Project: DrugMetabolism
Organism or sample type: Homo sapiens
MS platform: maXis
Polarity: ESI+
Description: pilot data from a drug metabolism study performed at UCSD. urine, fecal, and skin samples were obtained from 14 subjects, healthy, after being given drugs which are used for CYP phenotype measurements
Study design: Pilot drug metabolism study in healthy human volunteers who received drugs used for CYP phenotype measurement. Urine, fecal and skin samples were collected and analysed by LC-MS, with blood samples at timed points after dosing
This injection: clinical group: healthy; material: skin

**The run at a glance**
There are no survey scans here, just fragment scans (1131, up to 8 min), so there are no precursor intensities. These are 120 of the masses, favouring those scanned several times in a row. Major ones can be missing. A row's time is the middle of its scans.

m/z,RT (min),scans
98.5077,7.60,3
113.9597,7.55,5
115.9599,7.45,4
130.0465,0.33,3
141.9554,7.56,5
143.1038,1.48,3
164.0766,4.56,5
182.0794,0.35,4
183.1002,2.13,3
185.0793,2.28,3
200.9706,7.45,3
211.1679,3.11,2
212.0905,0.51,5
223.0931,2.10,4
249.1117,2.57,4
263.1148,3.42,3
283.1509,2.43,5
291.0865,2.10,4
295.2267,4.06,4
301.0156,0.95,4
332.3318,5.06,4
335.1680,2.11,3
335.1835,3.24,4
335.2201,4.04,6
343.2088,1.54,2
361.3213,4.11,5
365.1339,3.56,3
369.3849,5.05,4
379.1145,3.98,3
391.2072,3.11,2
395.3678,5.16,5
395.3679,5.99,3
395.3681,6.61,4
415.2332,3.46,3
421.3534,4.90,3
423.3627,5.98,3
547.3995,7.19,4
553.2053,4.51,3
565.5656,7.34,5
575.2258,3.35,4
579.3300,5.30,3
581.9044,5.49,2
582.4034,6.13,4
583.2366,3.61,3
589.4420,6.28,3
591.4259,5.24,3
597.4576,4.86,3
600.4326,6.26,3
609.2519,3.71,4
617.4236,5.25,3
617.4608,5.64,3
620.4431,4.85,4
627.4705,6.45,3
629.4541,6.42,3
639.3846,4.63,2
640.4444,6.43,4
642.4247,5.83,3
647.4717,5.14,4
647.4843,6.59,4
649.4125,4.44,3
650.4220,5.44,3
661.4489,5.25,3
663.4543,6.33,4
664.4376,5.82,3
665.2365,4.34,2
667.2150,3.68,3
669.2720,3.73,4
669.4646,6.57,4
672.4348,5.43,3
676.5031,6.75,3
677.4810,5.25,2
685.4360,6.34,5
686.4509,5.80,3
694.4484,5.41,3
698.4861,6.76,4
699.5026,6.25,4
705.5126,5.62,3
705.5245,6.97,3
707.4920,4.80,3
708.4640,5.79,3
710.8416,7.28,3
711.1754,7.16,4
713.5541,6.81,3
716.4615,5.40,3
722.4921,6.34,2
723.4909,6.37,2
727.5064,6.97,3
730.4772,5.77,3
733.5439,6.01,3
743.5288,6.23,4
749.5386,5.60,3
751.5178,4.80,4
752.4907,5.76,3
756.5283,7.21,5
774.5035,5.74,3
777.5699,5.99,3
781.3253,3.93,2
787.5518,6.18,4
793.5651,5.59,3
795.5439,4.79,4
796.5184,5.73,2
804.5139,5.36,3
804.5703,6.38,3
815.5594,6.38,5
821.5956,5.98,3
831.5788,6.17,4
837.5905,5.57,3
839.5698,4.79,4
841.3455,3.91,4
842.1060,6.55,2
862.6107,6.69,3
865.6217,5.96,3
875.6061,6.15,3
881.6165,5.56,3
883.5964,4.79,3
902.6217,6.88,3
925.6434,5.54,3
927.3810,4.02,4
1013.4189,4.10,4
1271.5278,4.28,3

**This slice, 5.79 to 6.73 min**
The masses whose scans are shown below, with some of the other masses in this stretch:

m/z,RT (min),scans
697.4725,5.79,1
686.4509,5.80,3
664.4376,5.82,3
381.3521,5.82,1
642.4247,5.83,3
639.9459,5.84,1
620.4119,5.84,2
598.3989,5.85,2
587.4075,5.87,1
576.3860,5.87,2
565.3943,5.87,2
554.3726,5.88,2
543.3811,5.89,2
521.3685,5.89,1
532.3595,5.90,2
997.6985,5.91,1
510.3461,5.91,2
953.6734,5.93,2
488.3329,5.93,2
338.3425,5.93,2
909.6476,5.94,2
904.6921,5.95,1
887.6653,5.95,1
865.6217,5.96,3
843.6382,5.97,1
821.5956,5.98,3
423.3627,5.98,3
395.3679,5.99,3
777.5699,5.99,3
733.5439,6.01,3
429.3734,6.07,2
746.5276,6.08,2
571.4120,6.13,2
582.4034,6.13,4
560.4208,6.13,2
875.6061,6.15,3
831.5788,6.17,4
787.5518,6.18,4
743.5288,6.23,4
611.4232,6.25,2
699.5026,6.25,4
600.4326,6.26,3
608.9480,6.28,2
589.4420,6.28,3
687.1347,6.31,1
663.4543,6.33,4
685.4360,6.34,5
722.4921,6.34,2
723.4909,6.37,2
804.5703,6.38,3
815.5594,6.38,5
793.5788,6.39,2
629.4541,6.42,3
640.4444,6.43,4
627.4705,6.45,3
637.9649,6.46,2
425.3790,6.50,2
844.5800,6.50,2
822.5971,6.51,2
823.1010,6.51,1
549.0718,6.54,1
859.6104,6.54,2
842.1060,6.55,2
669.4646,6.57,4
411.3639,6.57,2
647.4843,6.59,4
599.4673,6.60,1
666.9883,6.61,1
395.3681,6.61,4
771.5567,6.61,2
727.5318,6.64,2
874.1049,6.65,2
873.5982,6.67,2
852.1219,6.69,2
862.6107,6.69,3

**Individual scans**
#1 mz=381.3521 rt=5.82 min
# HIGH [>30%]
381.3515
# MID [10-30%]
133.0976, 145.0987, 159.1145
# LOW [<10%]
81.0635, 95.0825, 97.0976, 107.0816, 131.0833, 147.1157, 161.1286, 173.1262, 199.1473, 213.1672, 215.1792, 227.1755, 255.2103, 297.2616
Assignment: Ion formula probably C28H45+.

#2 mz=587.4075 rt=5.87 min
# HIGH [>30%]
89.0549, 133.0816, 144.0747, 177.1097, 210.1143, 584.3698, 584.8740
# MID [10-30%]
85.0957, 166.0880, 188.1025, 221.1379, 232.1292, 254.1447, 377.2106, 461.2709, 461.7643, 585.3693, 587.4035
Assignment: By mass alone: 144.0747 C5H10N3O2+.

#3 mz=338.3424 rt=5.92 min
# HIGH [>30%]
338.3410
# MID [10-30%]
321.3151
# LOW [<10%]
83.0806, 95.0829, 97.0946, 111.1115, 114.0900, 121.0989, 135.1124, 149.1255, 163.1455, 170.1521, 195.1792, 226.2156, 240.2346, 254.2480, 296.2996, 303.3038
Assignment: Likely the lipid FA 22:1 amide (C22H43NO, [M+H]+).

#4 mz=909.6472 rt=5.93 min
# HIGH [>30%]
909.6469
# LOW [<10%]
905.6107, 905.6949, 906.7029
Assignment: Ion formula probably C46H94NaO15+. Another ion of the same compound would help confirm this.

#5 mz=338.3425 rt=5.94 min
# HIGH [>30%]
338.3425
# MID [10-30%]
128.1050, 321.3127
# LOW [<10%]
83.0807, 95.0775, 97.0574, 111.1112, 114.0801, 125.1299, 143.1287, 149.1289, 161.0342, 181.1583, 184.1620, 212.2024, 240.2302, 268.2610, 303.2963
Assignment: Ion formula probably C22H44NO+.

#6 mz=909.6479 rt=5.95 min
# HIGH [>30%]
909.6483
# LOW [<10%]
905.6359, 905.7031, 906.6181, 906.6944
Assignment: Ion formula probably C46H94NaO15+. Another ion of the same compound would help confirm this.

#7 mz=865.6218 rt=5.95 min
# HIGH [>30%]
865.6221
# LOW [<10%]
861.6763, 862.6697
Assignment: Ion formula probably C44H90NaO14+. Another ion of the same compound would help confirm this.

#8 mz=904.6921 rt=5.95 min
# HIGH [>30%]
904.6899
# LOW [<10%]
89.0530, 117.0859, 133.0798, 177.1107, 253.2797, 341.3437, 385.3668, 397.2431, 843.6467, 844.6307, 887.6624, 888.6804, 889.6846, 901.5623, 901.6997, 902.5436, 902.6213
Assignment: Ion formula probably C46H98NO15+. This scan alone may not settle the call.

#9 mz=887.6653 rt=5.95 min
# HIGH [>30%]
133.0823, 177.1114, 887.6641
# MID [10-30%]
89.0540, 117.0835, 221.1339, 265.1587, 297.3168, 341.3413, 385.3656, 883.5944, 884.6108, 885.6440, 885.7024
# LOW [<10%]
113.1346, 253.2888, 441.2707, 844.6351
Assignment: Ion formula probably C46H95O15+. Another ion of the same compound would help confirm this.

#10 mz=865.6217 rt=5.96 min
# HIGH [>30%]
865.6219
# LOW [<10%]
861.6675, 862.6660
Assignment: Ion formula probably C44H90NaO14+. Another ion of the same compound would help confirm this.

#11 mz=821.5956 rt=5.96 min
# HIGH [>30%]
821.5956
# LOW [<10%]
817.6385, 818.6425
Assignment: Ion formula probably C42H86NaO13+. Another ion of the same compound would help confirm this.

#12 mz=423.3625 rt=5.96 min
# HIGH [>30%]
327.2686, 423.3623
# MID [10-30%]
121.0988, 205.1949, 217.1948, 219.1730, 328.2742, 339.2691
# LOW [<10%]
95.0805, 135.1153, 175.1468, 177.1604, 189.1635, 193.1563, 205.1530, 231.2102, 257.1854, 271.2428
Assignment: C30H47O+; most likely C30H46O as [M+H]+. No structure assigned. Estimated probability 0.83.
Peak assignments: m/z 135.1153 C10H15+; m/z 175.1468 C13H19+; m/z 189.1635 C14H21+; m/z 193.1563 C13H21O+; m/z 205.1949 C15H25+; m/z 217.1948 C16H25+; m/z 219.1730 C15H23O+; m/z 231.2102 C17H27+; m/z 271.2428 C20H31+; m/z 327.2686 C23H35O+; m/z 339.2691 C24H35O+; m/z 423.3623 C30H47O+ (precursor)

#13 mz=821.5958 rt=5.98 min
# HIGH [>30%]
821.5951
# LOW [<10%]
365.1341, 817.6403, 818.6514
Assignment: Ion formula probably C42H86NaO13+. Another ion of the same compound would help confirm this.

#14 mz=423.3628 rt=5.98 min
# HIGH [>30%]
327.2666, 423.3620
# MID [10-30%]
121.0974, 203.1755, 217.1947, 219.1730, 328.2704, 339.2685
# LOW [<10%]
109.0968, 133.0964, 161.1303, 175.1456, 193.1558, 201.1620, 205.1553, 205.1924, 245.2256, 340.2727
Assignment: C30H47O+; most likely C30H46O as [M+H]+. No structure assigned. Estimated probability 0.84.
Peak assignments: m/z 161.1303 C12H17+; m/z 175.1456 C13H19+; m/z 193.1558 C13H21O+; m/z 201.1620 C15H21+; m/z 205.1924 C15H25+; m/z 217.1947 C16H25+; m/z 219.1730 C15H23O+; m/z 245.2256 C18H29+; m/z 327.2666 C23H35O+; m/z 339.2685 C24H35O+; m/z 423.3620 C30H47O+ (precursor)

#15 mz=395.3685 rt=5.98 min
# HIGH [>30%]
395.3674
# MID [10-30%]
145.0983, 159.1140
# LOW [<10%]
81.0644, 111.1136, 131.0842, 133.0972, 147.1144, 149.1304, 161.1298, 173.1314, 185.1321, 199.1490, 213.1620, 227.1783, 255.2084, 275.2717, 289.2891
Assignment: Ion formula probably C29H47+.

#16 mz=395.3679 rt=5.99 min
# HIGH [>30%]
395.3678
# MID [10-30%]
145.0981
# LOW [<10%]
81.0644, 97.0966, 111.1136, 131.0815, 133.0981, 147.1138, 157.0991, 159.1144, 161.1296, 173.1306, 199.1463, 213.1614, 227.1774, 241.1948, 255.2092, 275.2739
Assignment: Ion formula probably C29H47+. Estimated probability 0.88. Class: Steroids and steroid derivatives.
Chance of each structure: Ikshusterol, CCC(CCC(C)C1CCC2C3C(O)C=C4CC(O)CCC4(C)C3CCC12C)C(C)C as [M+H-2H2O]+: 0.19; Stigmast-4-ene-3,6-diol, CCC(CCC(C)C1CCC2C3CC(O)C4=CC(O)CCC4(C)C3CCC12C)C(C)C as [M+H-2H2O]+: 0.04; CCC(CCC(C)C1CCC2C3C=CC4=CC=CCC4(C)C3CCC12C)C(C)C as [M+H]+: 0.04; something else: 0.73
Peak assignments: m/z 157.0991 C12H13+; m/z 159.1144 C12H15+; m/z 173.1306 C13H17+; m/z 199.1463 C15H19+; m/z 213.1614 C16H21+; m/z 227.1774 C17H23+; m/z 241.1948 C18H25+; m/z 255.2092 C19H27+; m/z 275.2739 C20H35+; m/z 395.3678 C29H47+ (precursor)

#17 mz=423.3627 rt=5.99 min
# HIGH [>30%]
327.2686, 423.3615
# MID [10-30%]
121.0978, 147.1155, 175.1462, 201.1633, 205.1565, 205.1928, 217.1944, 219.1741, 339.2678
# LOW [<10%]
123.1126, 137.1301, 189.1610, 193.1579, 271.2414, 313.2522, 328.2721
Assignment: C30H47O+; most likely C30H46O as [M+H]+. No structure assigned. Estimated probability 0.83.
Peak assignments: m/z 147.1155 C11H15+; m/z 175.1462 C13H19+; m/z 189.1610 C14H21+; m/z 193.1579 C13H21O+; m/z 201.1633 C15H21+; m/z 205.1565 C14H21O+; m/z 205.1928 C15H25+; m/z 217.1944 C16H25+; m/z 219.1741 C15H23O+; m/z 271.2414 C20H31+; m/z 313.2522 C22H33O+; m/z 327.2686 C23H35O+; m/z 339.2678 C24H35O+; m/z 423.3615 C30H47O+ (precursor)

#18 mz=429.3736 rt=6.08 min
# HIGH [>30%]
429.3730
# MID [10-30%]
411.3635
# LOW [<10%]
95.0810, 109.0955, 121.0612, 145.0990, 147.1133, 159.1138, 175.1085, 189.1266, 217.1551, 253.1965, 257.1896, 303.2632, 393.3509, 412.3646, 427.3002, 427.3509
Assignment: C29H49O2+; most likely C29H48O2 as [M+H]+. No structure assigned. Estimated probability 0.77.
Chance of each structure for C29H48O2 [M+H]+: CCC(CCC(C)C1CCC2C3C(=O)C=C4CC(O)CCC4(C)C3CCC12C)C(C)C: 0.12; CCC(CCC(C)C1CCC2C3C(C=O)=C4CC(O)CCC4(C)C3CCC12C)C(C)C: 0.08; Stigmastane-3,6-dione, CCC(CCC(C)C1CCC2C3CC(=O)C4CC(=O)CCC4(C)C3CCC12C)C(C)C: 0.04; something else: 0.76
Peak assignments: m/z 145.0990 C11H13+; m/z 189.1266 C13H17O+; m/z 257.1896 C18H25O+; m/z 393.3509 C29H45+; m/z 411.3635 C29H47O+; m/z 429.3730 C29H49O2+ (precursor)

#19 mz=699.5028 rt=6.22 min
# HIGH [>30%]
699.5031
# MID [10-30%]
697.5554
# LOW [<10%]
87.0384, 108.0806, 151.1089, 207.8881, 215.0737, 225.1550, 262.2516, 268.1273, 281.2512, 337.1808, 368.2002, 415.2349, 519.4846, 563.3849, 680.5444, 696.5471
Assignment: Likely inorganic or metal-containing ion. This scan alone may not settle the call. Estimated probability 0.69.

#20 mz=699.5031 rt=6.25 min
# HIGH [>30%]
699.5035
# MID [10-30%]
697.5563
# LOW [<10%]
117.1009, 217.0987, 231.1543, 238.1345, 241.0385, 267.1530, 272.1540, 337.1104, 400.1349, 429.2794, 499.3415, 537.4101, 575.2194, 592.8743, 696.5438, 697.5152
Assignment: Likely inorganic or metal-containing ion. This scan alone may not settle the call. Estimated probability 0.74.

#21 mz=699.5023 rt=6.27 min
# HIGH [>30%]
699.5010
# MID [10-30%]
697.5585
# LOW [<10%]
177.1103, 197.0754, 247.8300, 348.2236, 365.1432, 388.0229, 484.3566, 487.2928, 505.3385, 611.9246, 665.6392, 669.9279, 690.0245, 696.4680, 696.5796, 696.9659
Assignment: Likely inorganic or metal-containing ion. This scan alone may not settle the call. Estimated probability 0.78.

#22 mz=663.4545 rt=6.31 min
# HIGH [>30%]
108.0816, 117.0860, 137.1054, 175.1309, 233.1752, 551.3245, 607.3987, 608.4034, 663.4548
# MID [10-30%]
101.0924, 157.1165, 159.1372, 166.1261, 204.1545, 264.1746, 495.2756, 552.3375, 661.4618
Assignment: The ion is C42H64O4P+. This scan alone may not settle the call. Some main peaks are unassigned, so the spectrum may be mixed.

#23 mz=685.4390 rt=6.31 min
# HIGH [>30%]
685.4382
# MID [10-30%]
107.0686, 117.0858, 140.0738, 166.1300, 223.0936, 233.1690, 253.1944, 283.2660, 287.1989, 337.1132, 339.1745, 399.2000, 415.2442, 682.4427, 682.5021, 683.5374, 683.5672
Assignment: The ion is C42H63NaO4P+. Another ion of the same compound would help confirm this.

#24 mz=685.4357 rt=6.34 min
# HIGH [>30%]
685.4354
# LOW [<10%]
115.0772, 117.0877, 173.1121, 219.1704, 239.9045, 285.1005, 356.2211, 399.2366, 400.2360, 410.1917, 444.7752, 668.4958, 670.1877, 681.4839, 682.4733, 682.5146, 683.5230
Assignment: The ion is C42H63NaO4P+. Another ion of the same compound would help confirm this.

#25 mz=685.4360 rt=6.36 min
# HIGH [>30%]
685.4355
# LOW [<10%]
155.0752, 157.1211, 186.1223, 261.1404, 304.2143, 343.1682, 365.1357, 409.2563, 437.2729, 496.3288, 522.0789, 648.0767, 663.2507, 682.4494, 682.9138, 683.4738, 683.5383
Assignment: The ion is C42H63NaO4P+. Another ion of the same compound would help confirm this.

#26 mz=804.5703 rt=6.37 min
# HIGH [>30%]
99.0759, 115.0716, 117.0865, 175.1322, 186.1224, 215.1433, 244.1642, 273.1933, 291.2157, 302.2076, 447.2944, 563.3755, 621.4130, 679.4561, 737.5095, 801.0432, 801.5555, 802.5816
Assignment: Ion formula probably C45H79N3O7P+. Another ion of the same compound would help confirm this. Estimated probability 0.50.
Peak assignments: m/z 175.1322 C9H19O3+; m/z 186.1224 C8H16N3O2+; m/z 215.1433 C15H19O+; m/z 244.1642 C11H22N3O3+; m/z 273.1933 C17H25N2O+; m/z 447.2944 C22H44N2O5P+; m/z 563.3755 C28H56N2O7P+

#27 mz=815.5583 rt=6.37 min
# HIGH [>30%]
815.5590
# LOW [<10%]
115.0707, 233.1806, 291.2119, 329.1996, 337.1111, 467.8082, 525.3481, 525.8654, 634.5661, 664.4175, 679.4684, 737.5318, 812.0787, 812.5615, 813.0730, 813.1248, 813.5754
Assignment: Ion formula probably C46H81NaO8P+. Another ion of the same compound would help confirm this.

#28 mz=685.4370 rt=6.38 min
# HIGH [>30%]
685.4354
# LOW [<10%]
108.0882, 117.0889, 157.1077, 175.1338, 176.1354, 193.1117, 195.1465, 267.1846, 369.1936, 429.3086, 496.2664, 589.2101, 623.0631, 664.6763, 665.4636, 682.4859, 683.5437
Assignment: The ion is C42H63NaO4P+. Another ion of the same compound would help confirm this.

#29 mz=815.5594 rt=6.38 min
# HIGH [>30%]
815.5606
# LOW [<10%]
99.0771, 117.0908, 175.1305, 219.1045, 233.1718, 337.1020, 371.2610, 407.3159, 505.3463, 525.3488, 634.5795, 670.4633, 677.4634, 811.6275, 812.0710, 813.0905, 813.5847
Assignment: Ion formula probably C46H81NaO8P+. Another ion of the same compound would help confirm this. Estimated probability 0.77.
Peak assignments: m/z 117.0908 C6H13O2+; m/z 175.1305 C9H19O3+; m/z 233.1718 C12H25O4+; m/z 407.3159 C25H43O4+; m/z 677.4634 C43H66O4P+; m/z 815.5606 C46H81NaO8P+ (precursor)

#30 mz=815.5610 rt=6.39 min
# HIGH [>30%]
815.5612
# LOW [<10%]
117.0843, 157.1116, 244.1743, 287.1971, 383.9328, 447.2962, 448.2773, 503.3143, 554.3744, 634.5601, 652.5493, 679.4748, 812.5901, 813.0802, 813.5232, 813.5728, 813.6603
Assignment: Ion formula probably C46H81NaO8P+. Another ion of the same compound would help confirm this.

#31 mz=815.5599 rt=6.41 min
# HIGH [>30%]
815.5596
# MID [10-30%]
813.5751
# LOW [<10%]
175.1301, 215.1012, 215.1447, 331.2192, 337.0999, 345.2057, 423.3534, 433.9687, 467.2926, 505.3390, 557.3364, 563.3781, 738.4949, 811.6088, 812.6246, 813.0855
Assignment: Ion formula probably C46H81NaO8P+. Another ion of the same compound would help confirm this.

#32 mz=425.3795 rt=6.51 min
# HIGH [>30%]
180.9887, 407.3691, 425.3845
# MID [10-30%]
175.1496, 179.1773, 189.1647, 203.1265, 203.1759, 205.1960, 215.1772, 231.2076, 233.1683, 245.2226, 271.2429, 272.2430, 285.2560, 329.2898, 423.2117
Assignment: Neutral losses: H2O to 407.3691.

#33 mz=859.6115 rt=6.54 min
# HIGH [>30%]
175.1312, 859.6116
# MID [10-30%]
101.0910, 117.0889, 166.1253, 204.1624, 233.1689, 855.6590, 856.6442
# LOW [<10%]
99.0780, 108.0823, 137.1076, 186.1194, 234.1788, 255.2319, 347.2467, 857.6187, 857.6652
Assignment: By mass alone: 137.1076 C8H13N2+.

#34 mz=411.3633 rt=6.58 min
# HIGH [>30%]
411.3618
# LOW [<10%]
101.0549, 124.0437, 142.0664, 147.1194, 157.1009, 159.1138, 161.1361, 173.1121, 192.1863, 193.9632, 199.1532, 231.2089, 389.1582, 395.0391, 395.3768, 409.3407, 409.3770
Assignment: Ion formula probably C29H47O+. This scan alone may not settle the call.

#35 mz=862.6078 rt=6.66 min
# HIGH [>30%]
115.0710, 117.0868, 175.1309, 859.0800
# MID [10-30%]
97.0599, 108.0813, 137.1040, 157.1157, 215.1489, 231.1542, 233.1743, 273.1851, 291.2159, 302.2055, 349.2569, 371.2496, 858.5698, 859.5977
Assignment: By mass alone: 108.0813 C7H10N+.

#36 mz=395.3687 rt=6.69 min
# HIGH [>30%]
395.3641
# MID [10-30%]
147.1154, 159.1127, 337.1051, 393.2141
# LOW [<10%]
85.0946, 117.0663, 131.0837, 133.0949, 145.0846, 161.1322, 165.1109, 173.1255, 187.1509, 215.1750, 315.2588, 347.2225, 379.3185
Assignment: Ion formula probably C29H47+. This scan alone may not settle the call.

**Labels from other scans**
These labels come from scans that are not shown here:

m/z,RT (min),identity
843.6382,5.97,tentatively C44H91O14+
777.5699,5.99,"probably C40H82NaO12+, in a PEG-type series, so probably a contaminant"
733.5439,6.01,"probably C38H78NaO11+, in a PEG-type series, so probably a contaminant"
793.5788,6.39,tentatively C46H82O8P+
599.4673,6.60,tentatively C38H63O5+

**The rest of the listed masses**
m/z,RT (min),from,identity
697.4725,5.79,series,"probably an ethoxylated polymer, one of a series 44.026 Da apart in neutral mass"
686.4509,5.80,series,"probably an ethoxylated polymer, one of a series 44.026 Da apart in neutral mass"
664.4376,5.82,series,"probably an ethoxylated polymer, one of a series 44.026 Da apart in neutral mass"
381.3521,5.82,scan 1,tentatively C28H45+
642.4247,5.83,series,"probably an ethoxylated polymer, one of a series 44.026 Da apart in neutral mass"
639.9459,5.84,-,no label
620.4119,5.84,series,"probably an ethoxylated polymer, one of a series 44.026 Da apart in neutral mass"
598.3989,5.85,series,"probably an ethoxylated polymer, one of a series 44.026 Da apart in neutral mass"
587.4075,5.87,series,"probably an ethoxylated polymer, one of a series 44.026 Da apart in neutral mass"
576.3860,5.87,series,"probably an ethoxylated polymer, one of a series 44.026 Da apart in neutral mass"
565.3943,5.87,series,"probably an ethoxylated polymer, one of a series 44.026 Da apart in neutral mass"
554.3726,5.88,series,"probably an ethoxylated polymer, one of a series 44.026 Da apart in neutral mass"
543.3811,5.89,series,"probably an ethoxylated polymer, one of a series 44.026 Da apart in neutral mass"
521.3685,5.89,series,"probably an ethoxylated polymer, one of a series 44.026 Da apart in neutral mass"
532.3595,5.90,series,"probably an ethoxylated polymer, one of a series 44.026 Da apart in neutral mass"
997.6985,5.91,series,"probably an ethoxylated polymer, one of a series 44.026 Da apart in neutral mass"
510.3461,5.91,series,"probably an ethoxylated polymer, one of a series 44.026 Da apart in neutral mass"
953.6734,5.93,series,"probably an ethoxylated polymer, one of a series 44.026 Da apart in neutral mass"
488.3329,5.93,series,"probably an ethoxylated polymer, one of a series 44.026 Da apart in neutral mass"
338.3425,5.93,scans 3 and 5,"likely FA 22:1 amide, C22H43NO [M+H]+, usually a lab contaminant"
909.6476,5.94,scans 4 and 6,"tentatively C46H94NaO15+, in a PEG-type series, so probably a contaminant"
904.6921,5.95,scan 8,tentatively C46H98NO15+
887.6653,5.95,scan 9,tentatively C46H95O15+
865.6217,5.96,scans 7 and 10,"tentatively C44H90NaO14+, in a PEG-type series, so probably a contaminant"
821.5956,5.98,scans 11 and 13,"tentatively C42H86NaO13+, in a PEG-type series, so probably a contaminant"
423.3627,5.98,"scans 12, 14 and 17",probably C30H46O [M+H]+
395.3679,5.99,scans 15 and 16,tentatively C29H47+
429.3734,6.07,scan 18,probably C29H48O2 [M+H]+
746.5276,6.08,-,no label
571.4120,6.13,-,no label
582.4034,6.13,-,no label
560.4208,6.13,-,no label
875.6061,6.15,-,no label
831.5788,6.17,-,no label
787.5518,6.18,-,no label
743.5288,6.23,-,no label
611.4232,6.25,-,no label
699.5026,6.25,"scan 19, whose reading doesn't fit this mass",no label
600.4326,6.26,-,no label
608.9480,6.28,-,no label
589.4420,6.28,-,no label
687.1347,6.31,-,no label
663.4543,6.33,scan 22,probably C42H64O4P+ (the spectrum may be mixed)
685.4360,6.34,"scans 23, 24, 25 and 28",probably C42H63NaO4P+
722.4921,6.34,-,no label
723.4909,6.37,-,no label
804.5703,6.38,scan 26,tentatively C45H79N3O7P+
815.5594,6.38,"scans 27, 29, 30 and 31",tentatively C46H81NaO8P+
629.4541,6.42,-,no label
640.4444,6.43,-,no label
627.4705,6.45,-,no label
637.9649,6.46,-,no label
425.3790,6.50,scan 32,no label
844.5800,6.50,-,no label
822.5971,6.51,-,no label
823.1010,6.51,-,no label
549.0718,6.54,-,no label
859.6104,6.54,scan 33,no label
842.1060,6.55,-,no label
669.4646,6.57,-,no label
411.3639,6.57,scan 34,tentatively C29H47O+
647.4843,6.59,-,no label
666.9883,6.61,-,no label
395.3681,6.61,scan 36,tentatively C29H47+
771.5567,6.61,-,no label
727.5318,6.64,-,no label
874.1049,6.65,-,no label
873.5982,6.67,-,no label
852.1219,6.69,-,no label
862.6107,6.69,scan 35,no label